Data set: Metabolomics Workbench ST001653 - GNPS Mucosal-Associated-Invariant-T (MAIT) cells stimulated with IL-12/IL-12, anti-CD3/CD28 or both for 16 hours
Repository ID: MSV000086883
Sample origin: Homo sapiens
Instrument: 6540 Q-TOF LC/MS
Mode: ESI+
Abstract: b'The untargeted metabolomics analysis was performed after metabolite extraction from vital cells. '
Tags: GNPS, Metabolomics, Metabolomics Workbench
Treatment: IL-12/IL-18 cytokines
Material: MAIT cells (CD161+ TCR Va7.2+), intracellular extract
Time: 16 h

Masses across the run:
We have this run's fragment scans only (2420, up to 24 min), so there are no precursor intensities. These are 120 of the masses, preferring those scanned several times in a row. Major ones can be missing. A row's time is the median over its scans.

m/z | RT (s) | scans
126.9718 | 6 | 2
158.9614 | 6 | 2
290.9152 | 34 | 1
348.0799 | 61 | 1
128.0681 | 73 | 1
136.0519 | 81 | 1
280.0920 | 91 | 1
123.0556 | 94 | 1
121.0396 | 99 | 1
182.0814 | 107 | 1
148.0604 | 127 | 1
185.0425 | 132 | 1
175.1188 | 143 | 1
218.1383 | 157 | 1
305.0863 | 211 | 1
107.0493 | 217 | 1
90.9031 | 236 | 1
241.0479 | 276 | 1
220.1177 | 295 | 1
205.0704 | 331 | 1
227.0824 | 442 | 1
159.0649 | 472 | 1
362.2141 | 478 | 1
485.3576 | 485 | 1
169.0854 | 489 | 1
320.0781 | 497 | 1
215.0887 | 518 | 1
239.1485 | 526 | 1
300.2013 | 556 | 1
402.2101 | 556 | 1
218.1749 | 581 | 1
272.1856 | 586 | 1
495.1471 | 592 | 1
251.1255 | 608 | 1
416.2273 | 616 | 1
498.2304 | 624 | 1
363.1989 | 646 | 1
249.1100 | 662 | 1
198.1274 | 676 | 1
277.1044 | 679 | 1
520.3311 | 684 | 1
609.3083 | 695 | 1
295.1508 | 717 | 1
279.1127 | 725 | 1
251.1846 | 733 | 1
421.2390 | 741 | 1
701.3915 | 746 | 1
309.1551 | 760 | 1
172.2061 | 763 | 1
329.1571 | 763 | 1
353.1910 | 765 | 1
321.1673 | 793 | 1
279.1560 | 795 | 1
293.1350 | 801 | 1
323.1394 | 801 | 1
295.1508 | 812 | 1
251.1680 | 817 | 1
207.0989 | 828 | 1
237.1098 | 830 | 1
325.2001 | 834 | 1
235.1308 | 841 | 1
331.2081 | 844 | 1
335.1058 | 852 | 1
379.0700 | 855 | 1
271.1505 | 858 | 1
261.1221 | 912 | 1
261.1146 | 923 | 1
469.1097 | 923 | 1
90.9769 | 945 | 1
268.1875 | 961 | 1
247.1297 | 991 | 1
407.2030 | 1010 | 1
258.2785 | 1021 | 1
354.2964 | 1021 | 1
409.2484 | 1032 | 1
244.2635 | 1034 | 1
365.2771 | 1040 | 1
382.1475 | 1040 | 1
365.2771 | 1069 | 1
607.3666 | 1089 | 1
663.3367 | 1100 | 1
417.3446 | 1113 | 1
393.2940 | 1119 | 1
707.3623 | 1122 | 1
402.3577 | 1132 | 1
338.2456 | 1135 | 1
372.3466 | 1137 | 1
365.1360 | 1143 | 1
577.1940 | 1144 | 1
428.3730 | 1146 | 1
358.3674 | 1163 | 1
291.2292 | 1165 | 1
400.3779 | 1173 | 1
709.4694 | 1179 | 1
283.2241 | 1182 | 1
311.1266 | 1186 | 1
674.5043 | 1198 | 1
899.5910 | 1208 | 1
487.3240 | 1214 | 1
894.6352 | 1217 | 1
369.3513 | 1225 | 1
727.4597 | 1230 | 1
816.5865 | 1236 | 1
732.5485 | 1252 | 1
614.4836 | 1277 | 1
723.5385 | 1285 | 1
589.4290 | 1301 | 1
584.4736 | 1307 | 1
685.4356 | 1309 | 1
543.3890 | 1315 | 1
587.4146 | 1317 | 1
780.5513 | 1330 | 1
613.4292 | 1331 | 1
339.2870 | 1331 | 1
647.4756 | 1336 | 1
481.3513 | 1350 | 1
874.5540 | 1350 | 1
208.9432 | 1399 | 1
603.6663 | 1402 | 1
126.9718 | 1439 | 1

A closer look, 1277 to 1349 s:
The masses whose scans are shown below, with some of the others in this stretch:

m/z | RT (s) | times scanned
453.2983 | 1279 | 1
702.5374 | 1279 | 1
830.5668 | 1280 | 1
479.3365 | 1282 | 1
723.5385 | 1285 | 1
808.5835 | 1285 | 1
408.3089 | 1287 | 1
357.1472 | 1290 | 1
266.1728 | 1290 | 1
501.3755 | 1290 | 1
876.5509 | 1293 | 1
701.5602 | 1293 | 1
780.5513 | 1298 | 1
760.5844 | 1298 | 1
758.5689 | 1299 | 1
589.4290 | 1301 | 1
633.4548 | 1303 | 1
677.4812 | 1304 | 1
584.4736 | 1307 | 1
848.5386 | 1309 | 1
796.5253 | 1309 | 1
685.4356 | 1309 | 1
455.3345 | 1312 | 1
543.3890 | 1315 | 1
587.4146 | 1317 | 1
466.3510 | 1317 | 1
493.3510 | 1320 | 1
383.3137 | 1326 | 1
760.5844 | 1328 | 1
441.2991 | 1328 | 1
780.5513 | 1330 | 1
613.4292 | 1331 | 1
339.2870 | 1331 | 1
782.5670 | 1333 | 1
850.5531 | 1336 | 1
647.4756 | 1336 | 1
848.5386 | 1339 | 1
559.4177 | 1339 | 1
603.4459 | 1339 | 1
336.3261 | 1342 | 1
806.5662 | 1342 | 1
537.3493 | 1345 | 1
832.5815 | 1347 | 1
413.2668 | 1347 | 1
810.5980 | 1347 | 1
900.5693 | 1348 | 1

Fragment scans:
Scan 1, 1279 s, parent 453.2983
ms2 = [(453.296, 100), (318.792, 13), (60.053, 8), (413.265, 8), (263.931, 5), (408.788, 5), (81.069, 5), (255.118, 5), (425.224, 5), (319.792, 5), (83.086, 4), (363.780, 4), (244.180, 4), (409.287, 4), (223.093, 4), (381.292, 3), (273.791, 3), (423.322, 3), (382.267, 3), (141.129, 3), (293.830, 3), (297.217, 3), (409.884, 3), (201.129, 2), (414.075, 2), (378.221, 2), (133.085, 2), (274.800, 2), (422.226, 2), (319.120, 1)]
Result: No formula scored well. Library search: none.

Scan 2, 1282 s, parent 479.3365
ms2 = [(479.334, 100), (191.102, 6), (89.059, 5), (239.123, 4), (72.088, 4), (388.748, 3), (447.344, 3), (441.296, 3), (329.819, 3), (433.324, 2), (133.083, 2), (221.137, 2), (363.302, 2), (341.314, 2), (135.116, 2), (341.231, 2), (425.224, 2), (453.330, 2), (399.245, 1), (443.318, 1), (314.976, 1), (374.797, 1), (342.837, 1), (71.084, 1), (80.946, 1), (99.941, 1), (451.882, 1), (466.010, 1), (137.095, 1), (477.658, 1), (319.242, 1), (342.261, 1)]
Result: Losses from the precursor: 2 H2O to 443.318. No formula scored well. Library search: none.

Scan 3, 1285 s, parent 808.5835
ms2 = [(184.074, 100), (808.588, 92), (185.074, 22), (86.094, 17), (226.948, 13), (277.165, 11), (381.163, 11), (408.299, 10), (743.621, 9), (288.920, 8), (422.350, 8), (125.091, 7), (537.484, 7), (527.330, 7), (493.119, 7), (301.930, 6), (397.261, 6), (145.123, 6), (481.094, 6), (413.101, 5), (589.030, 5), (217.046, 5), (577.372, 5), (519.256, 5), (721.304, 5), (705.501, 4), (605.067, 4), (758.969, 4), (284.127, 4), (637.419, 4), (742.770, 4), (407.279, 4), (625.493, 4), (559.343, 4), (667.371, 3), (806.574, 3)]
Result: Level 3: PC 38:5 | C46H82NO8P | [M+H]+.
Assigned peaks:
  184.074: C5H15NO4P+
  217.046: C5H14O7P+
  284.127: C17H18NO3+
  637.419: C36H62O7P+
  705.501: C45H70O4P+
  808.588: precursor

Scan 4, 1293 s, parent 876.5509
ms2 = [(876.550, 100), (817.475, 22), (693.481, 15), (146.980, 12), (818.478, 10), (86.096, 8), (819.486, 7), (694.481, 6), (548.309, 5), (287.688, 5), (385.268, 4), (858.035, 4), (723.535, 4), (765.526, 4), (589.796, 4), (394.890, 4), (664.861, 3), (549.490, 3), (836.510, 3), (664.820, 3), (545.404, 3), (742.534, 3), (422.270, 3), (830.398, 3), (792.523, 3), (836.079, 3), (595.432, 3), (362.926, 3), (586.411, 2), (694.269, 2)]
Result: Likely formula C50H80NO8P ([M+Na]+, ion C50H80NNaO8P+).

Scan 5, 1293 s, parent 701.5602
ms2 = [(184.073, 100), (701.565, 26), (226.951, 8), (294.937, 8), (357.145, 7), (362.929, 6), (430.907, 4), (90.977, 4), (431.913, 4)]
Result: Fragments are those of a sphingomyelin. Mass fits SM 34:2;O2, C39H77N2O6P, as [M+H]+.
Assigned peaks:
  184.073: C5H15NO4P+
  701.565: precursor

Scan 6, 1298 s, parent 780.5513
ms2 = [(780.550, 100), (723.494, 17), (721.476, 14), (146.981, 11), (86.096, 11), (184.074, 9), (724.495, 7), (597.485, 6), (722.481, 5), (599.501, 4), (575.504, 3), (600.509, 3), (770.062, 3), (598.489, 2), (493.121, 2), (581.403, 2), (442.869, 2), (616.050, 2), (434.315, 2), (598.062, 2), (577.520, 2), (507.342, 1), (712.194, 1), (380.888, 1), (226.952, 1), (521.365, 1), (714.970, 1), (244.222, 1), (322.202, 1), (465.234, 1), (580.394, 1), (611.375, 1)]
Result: A weak lead: PC 34:2, C42H80NO8P, [M+Na]+.
Assigned peaks:
  86.096: C5H12N+
  146.981: C2H5NaO4P+
  322.202: C18H28NO4+
  577.520: C37H69O4+
  721.476: C39H71NaO8P+ loss of C3H9N
  723.494: C39H73NaO8P+ loss of C3H7N
  780.550: precursor

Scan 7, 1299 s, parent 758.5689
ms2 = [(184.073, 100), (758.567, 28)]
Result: Comes out with scan 6, and the two masses fit one molecule, C42H80NO8P, as [M+Na]+ there and [M+H]+ here. Fragments are those of a phosphatidylcholine. Mass fits PC 34:2, C42H80NO8P, as [M+H]+. Sum composition; the individual chains are not resolved.
Assigned peaks:
  184.073: C5H15NO4P+
  758.567: precursor

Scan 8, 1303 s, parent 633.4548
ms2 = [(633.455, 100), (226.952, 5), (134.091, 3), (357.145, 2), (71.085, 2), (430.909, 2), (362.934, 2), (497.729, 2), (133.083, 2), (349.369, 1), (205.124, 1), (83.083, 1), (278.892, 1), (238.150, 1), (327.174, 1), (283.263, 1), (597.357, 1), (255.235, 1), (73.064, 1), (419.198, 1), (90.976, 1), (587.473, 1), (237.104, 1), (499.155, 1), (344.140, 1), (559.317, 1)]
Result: Best ion formula, uncertain: C32H66NaO10+. This ion alone may not settle the call.

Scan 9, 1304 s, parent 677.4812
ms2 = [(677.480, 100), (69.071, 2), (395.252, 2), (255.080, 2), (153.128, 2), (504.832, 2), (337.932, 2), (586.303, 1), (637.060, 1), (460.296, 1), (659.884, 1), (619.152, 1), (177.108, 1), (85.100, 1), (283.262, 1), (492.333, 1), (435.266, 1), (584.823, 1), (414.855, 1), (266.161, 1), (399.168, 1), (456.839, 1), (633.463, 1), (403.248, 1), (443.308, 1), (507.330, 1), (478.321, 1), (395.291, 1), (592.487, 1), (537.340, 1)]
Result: Best ion formula, uncertain: C34H70NaO11+. This ion alone may not settle the call.

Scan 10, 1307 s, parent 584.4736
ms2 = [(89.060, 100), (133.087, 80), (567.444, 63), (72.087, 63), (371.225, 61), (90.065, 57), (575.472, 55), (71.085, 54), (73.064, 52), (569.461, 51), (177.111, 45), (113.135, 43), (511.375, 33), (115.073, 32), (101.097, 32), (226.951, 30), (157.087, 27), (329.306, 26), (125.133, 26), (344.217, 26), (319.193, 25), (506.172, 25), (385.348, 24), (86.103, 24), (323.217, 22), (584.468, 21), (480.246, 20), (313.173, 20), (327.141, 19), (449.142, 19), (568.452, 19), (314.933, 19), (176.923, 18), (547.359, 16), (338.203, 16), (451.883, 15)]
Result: Likely formula C30H62O9 ([M+NH4]+, ion C30H66NO9+).

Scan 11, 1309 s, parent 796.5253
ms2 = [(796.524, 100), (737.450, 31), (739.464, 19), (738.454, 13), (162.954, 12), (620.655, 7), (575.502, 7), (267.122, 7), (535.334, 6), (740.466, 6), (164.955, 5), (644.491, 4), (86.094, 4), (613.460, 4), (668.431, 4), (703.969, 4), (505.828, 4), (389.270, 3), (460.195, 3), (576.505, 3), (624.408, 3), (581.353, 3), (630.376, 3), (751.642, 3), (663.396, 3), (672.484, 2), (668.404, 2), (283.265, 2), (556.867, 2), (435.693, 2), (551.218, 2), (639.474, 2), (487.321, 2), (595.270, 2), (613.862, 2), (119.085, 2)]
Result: Losses from the precursor: C3H9N to 737.450. No formula scored well. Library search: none.

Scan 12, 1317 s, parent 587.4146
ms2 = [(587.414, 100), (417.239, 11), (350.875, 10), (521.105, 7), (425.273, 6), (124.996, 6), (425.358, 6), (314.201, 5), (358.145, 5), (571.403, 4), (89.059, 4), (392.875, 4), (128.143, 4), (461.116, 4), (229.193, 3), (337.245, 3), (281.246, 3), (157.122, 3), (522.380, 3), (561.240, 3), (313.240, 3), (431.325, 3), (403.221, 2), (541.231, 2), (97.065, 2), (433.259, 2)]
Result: No formula scored well. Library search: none.

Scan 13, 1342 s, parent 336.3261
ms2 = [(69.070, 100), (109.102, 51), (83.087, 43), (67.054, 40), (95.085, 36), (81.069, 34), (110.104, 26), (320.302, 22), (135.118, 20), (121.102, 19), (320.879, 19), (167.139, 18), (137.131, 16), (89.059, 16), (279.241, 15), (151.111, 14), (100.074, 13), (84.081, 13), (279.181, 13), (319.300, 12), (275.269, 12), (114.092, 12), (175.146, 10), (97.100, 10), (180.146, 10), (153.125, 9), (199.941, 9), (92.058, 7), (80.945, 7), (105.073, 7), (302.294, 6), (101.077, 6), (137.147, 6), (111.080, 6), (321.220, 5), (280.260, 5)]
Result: Best ion formula, uncertain: C22H42NO+.
Assigned peaks:
  67.054: C5H7+
  69.070: C5H9+
  81.069: C6H9+
  84.081: C5H10N+
  95.085: C7H11+
  97.100: C7H13+
  109.102: C8H13+
  111.080: C7H11O+
  114.092: C6H12NO+
  121.102: C9H13+
  319.300: C22H39O+ loss of NH3

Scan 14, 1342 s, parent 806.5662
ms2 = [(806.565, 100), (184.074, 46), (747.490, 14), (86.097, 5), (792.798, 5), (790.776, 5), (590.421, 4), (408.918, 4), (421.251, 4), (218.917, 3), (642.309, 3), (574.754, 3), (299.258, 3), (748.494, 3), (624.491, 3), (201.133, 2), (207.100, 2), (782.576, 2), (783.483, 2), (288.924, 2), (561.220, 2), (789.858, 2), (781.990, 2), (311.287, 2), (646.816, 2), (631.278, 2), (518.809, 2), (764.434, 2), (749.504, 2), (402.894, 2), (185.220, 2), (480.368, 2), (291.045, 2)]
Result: Likely formula C46H80NO8P ([M+H]+, ion C46H81NO8P+). Likely class: Glycerophospholipids.
Assigned peaks:
  86.097: C5H12N+
  184.074: C5H15NO4P+
  299.258: C18H35O3+
  590.421: C31H61NO7P+
  806.565: precursor

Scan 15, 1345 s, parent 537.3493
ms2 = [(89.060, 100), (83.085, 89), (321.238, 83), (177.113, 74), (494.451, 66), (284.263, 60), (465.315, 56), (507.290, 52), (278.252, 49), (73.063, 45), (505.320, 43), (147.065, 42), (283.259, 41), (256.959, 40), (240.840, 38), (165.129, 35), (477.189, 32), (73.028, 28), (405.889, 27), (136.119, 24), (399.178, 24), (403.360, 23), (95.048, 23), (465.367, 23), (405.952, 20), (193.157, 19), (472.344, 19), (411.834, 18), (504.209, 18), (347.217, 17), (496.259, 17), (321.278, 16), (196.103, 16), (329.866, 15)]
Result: No formula scored well. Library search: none.

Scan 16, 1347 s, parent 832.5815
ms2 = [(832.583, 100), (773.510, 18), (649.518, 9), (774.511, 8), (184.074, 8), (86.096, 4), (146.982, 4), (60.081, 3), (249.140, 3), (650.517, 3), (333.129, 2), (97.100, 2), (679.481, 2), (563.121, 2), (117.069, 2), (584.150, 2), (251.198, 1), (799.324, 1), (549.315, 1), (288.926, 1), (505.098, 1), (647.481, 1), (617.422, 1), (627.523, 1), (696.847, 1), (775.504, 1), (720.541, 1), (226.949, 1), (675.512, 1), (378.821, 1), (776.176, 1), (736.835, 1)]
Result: Likely the lipid PC 38:4 (C46H84NO8P, [M+Na]+).
Assigned peaks:
  60.081: C3H10N+
  86.096: C5H12N+
  97.100: C7H13+
  146.982: C2H5NaO4P+
  251.198: C14H28NaO2+
  773.510: C43H75NaO8P+ loss of C3H9N
  832.583: precursor

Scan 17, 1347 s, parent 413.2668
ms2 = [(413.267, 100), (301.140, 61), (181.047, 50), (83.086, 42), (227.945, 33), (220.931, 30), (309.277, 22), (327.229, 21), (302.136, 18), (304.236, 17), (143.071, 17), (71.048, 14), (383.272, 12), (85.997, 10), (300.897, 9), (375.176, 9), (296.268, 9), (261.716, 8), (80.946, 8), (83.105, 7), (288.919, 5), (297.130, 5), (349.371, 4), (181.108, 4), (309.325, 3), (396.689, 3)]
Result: Best ion formula, uncertain: C24H38NaO4+.
Assigned peaks:
  83.086: C6H11+
  181.047: C7H10NaO4+
  301.140: C16H22NaO4+
  327.229: C20H32NaO2+ loss of C4H6O2
  413.267: precursor

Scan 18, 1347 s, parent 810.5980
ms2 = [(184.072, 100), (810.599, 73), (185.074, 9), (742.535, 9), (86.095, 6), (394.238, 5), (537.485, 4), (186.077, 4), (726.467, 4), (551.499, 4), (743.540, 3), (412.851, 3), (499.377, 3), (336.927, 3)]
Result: Comes out with scan 16, and together they fit one molecule, C46H84NO8P, as [M+Na]+ there and [M+H]+ here. PC 38:4, C46H84NO8P, [M+H]+; phosphatidylcholine by its class-specific fragments. Sum composition; the individual chains are not resolved.
Assigned peaks:
  184.072: C5H15NO4P+
  394.238: C25H32NO3+
  537.485: C34H65O4+
  742.535: C41H77NO8P+ loss of C5H8
  810.599: precursor

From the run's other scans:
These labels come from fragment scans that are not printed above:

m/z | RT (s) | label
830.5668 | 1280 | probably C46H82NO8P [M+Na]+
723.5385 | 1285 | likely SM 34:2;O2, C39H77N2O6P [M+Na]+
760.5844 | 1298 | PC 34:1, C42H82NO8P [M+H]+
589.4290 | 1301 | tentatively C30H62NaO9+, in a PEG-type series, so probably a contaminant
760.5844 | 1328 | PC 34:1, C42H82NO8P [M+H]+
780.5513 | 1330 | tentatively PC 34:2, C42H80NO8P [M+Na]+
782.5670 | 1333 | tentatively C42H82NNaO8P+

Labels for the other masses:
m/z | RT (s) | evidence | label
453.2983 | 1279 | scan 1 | unlabelled
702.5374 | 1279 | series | probably an ethoxylated polymer, in a series with steps of C2H4O
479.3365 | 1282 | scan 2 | unlabelled
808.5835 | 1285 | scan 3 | PC 38:5, C46H82NO8P [M+H]+
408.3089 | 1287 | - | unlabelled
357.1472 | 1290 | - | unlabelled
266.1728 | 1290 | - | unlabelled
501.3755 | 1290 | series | probably an ethoxylated polymer, in a series with steps of C2H4O
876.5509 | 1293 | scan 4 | probably C50H80NO8P [M+Na]+
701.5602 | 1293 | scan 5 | SM 34:2;O2, C39H77N2O6P [M+H]+
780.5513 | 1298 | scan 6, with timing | probably [M+Na]+ of the molecule that gives 758.5689 (PC 34:2)
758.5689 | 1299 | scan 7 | PC 34:2, C42H80NO8P [M+H]+
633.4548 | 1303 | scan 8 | tentatively C32H66NaO10+, in a PEG-type series, so probably a contaminant
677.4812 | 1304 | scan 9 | tentatively C34H70NaO11+, in a PEG-type series, so probably a contaminant
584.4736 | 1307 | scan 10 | probably C30H62O9 [M+NH4]+
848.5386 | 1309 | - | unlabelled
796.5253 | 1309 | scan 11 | unlabelled
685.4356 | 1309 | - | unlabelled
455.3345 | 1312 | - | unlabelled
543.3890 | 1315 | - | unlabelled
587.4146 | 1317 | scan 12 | unlabelled
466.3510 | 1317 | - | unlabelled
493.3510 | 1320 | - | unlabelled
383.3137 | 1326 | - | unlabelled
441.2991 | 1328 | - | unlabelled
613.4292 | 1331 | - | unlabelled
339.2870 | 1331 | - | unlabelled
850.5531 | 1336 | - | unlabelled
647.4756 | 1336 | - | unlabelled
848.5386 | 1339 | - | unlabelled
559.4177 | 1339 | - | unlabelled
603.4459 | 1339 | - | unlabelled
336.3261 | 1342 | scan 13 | tentatively C22H42NO+
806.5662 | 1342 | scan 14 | probably C46H80NO8P [M+H]+
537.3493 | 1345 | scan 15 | unlabelled
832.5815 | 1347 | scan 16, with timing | probably [M+Na]+ of the molecule that gives 810.5980 (PC 38:4)
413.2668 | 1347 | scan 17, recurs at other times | tentatively C24H38NaO4+ (perhaps background, or a peak's tail)
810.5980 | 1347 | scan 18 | PC 38:4, C46H84NO8P [M+H]+
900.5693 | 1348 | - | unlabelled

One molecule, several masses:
- At 1299 s, 2 masses probably come from one molecule, PC 34:2 (C42H80NO8P): 758.5689 [M+H]+ and 780.5513 [M+Na]+.
- At 1347 s, 2 masses probably come from one molecule, PC 38:4 (C46H84NO8P): 810.5980 [M+H]+ and 832.5815 [M+Na]+.